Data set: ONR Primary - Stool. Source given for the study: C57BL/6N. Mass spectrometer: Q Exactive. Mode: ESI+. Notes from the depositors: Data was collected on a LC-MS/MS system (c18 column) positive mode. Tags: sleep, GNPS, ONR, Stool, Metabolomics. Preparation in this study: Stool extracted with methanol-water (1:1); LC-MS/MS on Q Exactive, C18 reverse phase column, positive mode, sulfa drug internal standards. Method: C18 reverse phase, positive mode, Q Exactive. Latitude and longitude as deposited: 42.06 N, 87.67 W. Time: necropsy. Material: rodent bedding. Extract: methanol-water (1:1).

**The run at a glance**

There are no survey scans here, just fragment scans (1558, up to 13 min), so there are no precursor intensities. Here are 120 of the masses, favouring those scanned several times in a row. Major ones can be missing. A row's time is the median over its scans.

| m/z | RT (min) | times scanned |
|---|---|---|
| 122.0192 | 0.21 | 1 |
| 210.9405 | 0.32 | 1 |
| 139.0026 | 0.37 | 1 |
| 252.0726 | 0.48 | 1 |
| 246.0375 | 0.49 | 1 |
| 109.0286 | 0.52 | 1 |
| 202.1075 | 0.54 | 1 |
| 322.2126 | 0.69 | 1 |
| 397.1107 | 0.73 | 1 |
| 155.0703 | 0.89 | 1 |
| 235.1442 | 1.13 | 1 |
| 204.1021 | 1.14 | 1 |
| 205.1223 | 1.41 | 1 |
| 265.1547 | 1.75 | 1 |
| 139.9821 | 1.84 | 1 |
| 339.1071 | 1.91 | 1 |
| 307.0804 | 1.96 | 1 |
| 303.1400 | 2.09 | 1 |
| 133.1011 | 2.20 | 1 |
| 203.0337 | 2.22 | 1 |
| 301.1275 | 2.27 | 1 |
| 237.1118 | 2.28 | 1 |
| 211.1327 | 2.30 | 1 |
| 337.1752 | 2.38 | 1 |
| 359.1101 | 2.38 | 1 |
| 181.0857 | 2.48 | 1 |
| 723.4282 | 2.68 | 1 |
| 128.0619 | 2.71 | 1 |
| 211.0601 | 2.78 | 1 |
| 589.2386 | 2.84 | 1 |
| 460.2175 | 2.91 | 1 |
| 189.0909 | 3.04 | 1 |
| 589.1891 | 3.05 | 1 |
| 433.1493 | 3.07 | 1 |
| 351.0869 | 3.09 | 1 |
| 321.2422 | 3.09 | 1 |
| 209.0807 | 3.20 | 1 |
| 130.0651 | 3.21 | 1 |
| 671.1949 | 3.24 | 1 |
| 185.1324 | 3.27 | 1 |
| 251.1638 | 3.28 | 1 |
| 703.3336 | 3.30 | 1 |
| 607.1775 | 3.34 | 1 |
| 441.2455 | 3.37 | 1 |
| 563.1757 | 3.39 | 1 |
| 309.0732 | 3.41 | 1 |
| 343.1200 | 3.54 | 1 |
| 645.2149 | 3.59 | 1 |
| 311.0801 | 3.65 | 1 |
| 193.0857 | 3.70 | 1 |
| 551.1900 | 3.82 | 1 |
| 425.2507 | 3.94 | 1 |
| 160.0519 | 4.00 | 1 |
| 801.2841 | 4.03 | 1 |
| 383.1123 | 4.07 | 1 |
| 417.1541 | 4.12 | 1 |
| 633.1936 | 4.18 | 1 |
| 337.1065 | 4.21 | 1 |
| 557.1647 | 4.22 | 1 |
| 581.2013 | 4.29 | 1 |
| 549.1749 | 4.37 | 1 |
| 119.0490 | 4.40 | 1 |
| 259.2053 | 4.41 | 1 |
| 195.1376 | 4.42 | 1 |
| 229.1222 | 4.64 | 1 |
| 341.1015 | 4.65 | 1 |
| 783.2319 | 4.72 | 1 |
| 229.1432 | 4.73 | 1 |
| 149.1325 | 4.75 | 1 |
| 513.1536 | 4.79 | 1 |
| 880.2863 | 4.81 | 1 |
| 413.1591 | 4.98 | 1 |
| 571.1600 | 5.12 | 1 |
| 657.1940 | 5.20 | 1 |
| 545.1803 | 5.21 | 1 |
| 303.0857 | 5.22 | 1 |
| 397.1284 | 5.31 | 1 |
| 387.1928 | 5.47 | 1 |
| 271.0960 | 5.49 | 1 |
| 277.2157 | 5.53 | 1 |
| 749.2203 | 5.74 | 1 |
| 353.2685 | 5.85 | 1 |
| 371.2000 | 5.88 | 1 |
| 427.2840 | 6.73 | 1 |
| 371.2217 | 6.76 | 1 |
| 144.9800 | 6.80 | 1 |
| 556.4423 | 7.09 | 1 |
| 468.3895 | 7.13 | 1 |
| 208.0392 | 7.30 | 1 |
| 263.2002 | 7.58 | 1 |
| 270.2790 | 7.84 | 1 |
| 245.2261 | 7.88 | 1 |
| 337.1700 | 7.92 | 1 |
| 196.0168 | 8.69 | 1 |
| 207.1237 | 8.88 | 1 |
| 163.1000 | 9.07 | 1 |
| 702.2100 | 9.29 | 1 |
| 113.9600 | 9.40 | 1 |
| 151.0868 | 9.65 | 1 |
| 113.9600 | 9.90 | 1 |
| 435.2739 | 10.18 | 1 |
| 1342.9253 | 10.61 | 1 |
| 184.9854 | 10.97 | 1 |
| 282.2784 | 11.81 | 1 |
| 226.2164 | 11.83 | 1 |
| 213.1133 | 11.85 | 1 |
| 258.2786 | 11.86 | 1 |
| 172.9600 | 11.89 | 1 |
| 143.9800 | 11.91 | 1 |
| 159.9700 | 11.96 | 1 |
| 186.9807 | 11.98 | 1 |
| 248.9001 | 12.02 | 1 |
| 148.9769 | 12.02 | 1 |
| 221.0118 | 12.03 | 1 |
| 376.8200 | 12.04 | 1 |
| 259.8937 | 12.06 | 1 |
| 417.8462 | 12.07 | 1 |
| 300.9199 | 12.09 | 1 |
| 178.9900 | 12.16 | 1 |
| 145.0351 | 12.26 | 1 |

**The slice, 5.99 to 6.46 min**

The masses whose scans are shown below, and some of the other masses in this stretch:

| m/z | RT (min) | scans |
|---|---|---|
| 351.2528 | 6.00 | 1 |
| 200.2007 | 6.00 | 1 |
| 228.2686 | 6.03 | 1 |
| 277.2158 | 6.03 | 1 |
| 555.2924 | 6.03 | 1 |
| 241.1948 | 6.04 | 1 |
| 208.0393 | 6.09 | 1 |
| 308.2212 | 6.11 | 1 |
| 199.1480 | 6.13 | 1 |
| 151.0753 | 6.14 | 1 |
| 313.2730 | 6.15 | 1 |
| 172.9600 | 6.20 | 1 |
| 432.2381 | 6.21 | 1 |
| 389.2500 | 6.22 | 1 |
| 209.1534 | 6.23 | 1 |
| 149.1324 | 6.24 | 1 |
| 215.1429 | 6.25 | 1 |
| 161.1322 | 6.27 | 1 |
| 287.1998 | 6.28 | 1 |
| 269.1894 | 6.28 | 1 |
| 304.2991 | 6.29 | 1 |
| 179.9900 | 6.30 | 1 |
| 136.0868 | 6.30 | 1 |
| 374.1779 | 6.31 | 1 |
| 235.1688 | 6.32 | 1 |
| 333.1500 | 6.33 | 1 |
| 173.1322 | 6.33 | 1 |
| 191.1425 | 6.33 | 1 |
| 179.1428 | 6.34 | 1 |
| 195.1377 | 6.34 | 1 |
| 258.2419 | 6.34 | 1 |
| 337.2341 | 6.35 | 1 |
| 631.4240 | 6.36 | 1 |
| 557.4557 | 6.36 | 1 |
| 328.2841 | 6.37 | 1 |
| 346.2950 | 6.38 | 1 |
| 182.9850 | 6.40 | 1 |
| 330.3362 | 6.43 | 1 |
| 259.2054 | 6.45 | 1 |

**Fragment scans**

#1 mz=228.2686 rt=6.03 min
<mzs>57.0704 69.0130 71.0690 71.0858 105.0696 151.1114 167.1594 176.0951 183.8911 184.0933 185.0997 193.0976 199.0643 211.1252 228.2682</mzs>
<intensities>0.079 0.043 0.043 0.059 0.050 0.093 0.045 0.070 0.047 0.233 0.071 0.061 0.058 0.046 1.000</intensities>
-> Fragment formulas: 71.0858 C5H11+, 57.0704 C4H9+. Tentative composition C15H34N+.

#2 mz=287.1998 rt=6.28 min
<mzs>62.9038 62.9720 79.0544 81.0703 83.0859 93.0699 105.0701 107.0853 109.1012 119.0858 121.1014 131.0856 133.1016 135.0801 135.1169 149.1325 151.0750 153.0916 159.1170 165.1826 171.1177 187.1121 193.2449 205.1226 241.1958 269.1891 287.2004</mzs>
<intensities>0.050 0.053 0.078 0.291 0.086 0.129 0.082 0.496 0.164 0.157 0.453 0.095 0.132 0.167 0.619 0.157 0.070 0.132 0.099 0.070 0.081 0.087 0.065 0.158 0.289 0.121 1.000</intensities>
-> Assigned ions: 135.1169 C10H15+, 121.1014 C9H13+, 107.0853 C8H11+. The ion is C19H27O2+.

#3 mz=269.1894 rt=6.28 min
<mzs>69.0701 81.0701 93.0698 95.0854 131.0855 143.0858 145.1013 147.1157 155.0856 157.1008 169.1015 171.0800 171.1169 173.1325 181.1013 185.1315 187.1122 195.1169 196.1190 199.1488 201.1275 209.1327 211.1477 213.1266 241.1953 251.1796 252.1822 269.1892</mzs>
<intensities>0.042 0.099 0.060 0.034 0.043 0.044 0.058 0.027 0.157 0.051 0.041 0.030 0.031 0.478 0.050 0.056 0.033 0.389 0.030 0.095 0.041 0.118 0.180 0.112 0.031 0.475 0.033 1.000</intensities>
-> Fragments: 251.1796 C19H23+, 211.1477 C16H19+, 209.1327 C16H17+, 195.1169 C15H15+, 173.1325 C13H17+, 155.0856 C12H11+. The ion is C19H25O+.

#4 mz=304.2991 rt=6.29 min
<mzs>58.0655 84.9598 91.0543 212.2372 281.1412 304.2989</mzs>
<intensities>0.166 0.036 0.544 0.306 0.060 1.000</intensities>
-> Assigned product ions: 212.2372 C14H30N+, 91.0543 C7H7+, 58.0655 C3H8N+. Benzododecinium, CCCCCCCCCCCC[N+](C)(C)Cc1ccccc1 or a close isomer (C21H38N, [M]+). Likely class: Benzene and substituted derivatives.

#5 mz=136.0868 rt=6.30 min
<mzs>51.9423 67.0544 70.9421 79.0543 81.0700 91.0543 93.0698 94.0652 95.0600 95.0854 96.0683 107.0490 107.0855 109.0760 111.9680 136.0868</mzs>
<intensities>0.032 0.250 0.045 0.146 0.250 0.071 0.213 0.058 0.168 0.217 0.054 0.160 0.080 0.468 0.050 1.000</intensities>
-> Fragment formulas: 109.0760 C6H9N2+, 81.0700 C6H9+. The ion is C7H10N3+.

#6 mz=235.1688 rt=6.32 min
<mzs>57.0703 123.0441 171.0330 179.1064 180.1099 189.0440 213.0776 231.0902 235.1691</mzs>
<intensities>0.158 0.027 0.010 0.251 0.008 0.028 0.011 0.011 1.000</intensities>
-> Precursor loses C4H8 to 179.1064. Assigned ions: 179.1064 C11H15O2+, 123.0441 C7H7O2+, 57.0703 C4H9+. [M+H]+ of C15H22O2, probably 3,5-Ditert-butyl-4-hydroxybenzaldehyde, CC(C)(C)c1cc(C=O)cc(C(C)(C)C)c1O.
Possible structures for C15H22O2 [M+H]+ (probability): 3,5-Ditert-butyl-4-hydroxybenzaldehyde, CC(C)(C)c1cc(C=O)cc(C(C)(C)C)c1O 0.87; 3,5-Di-tert-butylsalicylaldehyde, CC(C)(C)c1cc(C=O)c(O)c(C(C)(C)C)c1 0.06; something else 0.07

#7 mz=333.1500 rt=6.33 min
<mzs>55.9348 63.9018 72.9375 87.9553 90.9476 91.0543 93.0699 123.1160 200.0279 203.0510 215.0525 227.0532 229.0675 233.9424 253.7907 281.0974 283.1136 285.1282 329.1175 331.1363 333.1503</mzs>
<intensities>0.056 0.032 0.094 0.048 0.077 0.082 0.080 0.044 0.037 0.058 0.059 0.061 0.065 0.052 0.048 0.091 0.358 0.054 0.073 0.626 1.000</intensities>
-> Low-mass fragments fit 93.0699 C7H9+, 91.0543 C7H7+.

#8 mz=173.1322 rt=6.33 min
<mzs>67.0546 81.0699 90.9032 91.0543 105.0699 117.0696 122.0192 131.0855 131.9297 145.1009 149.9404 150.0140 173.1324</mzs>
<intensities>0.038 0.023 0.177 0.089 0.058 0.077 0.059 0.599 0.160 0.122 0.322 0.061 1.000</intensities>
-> Assigned ions: 145.1009 C11H13+, 131.0855 C10H11+, 117.0696 C9H9+, 105.0699 C8H9+, 91.0543 C7H7+, 67.0546 C5H7+. The ion is C13H17+.
Possible structures for C13H18O [M+H-H2O]+ (probability): 4,6,7-trimethyl-1,2,3,4-tetrahydronaphthalen-1-ol, Cc1cc2c(cc1C)C(O)CCC2C 0.10; 2,2,4,7-tetramethyl-1,3-dihydroinden-1-ol, Cc1ccc(C)c2c1CC(C)(C)C2O 0.04; something else 0.86

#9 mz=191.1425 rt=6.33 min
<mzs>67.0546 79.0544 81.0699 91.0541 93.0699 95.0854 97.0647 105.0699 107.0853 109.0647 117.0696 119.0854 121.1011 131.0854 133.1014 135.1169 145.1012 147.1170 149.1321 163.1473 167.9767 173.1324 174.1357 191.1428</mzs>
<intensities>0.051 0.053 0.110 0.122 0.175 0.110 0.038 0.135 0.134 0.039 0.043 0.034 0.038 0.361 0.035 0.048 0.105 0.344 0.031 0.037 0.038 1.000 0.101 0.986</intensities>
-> Fragment formulas: 173.1324 C13H17+, 131.0854 C10H11+. The ion is C13H19O+.

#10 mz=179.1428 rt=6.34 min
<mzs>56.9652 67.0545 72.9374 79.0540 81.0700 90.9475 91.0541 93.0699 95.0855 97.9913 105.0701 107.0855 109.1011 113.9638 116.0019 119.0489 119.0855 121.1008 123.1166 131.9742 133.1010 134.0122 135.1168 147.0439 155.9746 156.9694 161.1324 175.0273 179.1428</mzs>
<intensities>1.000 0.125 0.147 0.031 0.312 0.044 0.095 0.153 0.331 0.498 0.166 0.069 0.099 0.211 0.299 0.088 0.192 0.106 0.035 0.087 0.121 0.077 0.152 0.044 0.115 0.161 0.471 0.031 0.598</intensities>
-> Precursor loses H2O to 161.1324, C2H6O to 133.1010. C12H19O+; most likely C12H18O as [M+H]+. No structure assigned.

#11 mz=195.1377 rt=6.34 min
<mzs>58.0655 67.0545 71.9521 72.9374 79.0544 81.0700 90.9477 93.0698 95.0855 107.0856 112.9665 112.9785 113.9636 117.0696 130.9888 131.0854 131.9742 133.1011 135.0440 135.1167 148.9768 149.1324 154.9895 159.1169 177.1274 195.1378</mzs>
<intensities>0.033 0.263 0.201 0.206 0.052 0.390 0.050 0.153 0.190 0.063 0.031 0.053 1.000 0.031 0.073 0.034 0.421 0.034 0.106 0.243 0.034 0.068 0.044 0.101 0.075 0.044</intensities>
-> Precursor loses 2 H2O to 159.1169, C2H4O2 to 135.1167. Fragments: 135.1167 C10H15+, 81.0700 C6H9+, 67.0545 C5H7+. C12H19O2+; most likely C12H18O2 as [M+H]+. No structure assigned. Much of the strong signal is not assigned to this ion.

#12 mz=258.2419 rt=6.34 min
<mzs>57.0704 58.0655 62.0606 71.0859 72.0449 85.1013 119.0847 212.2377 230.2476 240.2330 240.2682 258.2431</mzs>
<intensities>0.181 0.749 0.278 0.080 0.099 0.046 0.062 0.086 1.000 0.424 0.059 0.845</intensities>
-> Fragment formulas: 240.2330 C15H30NO+, 230.2476 C14H32NO+, 58.0655 C3H8N+. C15H32NO2+; most likely C15H31NO2 as [M+H]+. No structure assigned.
Possible structures for C15H31NO2 [M+H]+ (probability): CCCCCCCCCCCCN(C=O)CCO (in silico) 0.20; something else 0.80

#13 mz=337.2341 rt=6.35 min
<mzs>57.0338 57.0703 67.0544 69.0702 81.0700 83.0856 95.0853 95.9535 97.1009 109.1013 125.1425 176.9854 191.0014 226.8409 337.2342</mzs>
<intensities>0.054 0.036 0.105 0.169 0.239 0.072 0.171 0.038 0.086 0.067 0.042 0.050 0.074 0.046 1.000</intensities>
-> Fragment formulas: 95.0853 C7H11+, 81.0700 C6H9+, 69.0702 C5H9+. Tentative composition C18H34NaO4+.

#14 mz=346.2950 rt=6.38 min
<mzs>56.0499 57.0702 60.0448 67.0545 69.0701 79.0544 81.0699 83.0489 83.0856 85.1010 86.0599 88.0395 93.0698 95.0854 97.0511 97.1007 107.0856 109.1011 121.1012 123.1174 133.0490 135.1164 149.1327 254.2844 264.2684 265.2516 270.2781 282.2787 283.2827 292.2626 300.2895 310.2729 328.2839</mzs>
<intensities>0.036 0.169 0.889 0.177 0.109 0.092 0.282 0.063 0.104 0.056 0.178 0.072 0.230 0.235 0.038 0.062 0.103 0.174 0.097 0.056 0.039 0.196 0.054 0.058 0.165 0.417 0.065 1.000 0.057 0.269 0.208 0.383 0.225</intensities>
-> Precursor loses H2O to 328.2839, 2 H2O to 310.2729, 3 H2O to 292.2626, CH2O2 + H2O to 282.2787. Peaks explained: 282.2787 C18H36NO+, 60.0448 C2H6NO+. [M+H]+ of C19H39NO4; a weak lead is N-[(2S,3S,4R)-1,3,4-trihydroxyoctadecan-2-yl]formamide, CCCCCCCCCCCCCCC(O)C(O)C(CO)NC=O or something close to it.
Possible structures for C19H39NO4 [M+H]+ (probability): N-[(2S,3S,4R)-1,3,4-trihydroxyoctadecan-2-yl]formamide, CCCCCCCCCCCCCCC(O)C(O)C(CO)NC=O 0.11; something else 0.89

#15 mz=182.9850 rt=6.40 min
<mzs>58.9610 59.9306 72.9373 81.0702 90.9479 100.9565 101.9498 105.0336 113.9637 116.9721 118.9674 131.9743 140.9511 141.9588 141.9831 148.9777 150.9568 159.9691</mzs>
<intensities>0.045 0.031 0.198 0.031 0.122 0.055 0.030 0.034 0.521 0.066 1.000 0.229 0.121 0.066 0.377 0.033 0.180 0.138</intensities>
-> Reads as inorganic or metal-containing ion.

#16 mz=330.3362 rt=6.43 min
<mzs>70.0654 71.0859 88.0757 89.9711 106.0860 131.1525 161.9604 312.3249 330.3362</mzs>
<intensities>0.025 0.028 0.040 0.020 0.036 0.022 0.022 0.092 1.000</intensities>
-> Peaks explained: 312.3249 C20H42NO+, 71.0859 C5H11+. The ion is C20H44NO2+.

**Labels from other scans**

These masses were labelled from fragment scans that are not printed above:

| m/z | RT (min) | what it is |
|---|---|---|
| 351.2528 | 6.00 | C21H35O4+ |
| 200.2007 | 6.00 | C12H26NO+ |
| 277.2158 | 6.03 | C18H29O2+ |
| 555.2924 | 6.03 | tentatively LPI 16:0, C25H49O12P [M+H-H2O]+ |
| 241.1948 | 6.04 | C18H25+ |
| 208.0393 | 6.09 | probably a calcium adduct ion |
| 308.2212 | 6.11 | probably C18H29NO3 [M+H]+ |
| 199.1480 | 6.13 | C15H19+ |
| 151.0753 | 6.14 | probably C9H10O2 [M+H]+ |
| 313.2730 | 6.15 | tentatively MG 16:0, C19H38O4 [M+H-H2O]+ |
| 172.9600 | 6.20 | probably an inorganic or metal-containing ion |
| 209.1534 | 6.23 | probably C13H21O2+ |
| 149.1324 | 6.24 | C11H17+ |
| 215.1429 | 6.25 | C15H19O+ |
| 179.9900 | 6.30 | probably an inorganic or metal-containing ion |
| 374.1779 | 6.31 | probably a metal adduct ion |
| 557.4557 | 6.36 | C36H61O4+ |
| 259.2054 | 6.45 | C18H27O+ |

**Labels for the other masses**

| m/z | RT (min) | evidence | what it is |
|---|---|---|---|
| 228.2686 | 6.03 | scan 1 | tentatively C15H34N+ |
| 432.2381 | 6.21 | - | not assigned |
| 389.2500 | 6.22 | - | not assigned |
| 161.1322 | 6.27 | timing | probably [M+H-H2O]+ of the molecule that gives 179.1428 (C12H18O) |
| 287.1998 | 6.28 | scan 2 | C19H27O2+ |
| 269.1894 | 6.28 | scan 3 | C19H25O+ |
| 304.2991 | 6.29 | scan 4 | Benzododecinium or an isomer, C21H38N [M]+, usually a lab contaminant |
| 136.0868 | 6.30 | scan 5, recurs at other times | C7H10N3+ (perhaps background, or a peak's tail) |
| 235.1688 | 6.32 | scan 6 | likely 3,5-Ditert-butyl-4-hydroxybenzaldehyde, C15H22O2 [M+H]+, usually a lab contaminant |
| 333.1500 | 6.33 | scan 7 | not assigned |
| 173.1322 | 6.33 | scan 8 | C13H17+ |
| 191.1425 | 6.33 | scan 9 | C13H19O+ |
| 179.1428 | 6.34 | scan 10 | probably C12H18O [M+H]+ |
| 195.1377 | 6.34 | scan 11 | probably C12H18O2 [M+H]+ (the spectrum may be mixed) |
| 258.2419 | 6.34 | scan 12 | probably C15H31NO2 [M+H]+ |
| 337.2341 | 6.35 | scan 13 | tentatively C18H34NaO4+ |
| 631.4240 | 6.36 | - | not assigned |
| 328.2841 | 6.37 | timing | probably [M+H-H2O]+ of the molecule that gives 346.2950 (C19H39NO4) |
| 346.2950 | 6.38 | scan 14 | tentatively N-[(2S,3S,4R)-1,3,4-trihydroxyoctadecan-2-yl]formamide or an isomer, C19H39NO4 [M+H]+ |
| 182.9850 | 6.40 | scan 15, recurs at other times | probably an inorganic or metal-containing ion (perhaps background, or a peak's tail) |
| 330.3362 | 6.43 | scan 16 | C20H44NO2+ |

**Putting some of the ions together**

- At 6.34 min, 2 masses probably come from one molecule, C12H18O: 179.1428 [M+H]+ and 161.1322 [M+H-H2O]+.
- At 6.38 min, 2 masses probably come from one molecule, tentatively N-[(2S,3S,4R)-1,3,4-trihydroxyoctadecan-2-yl]formamide or an isomer (C19H39NO4): 346.2950 [M+H]+ and 328.2841 [M+H-H2O]+.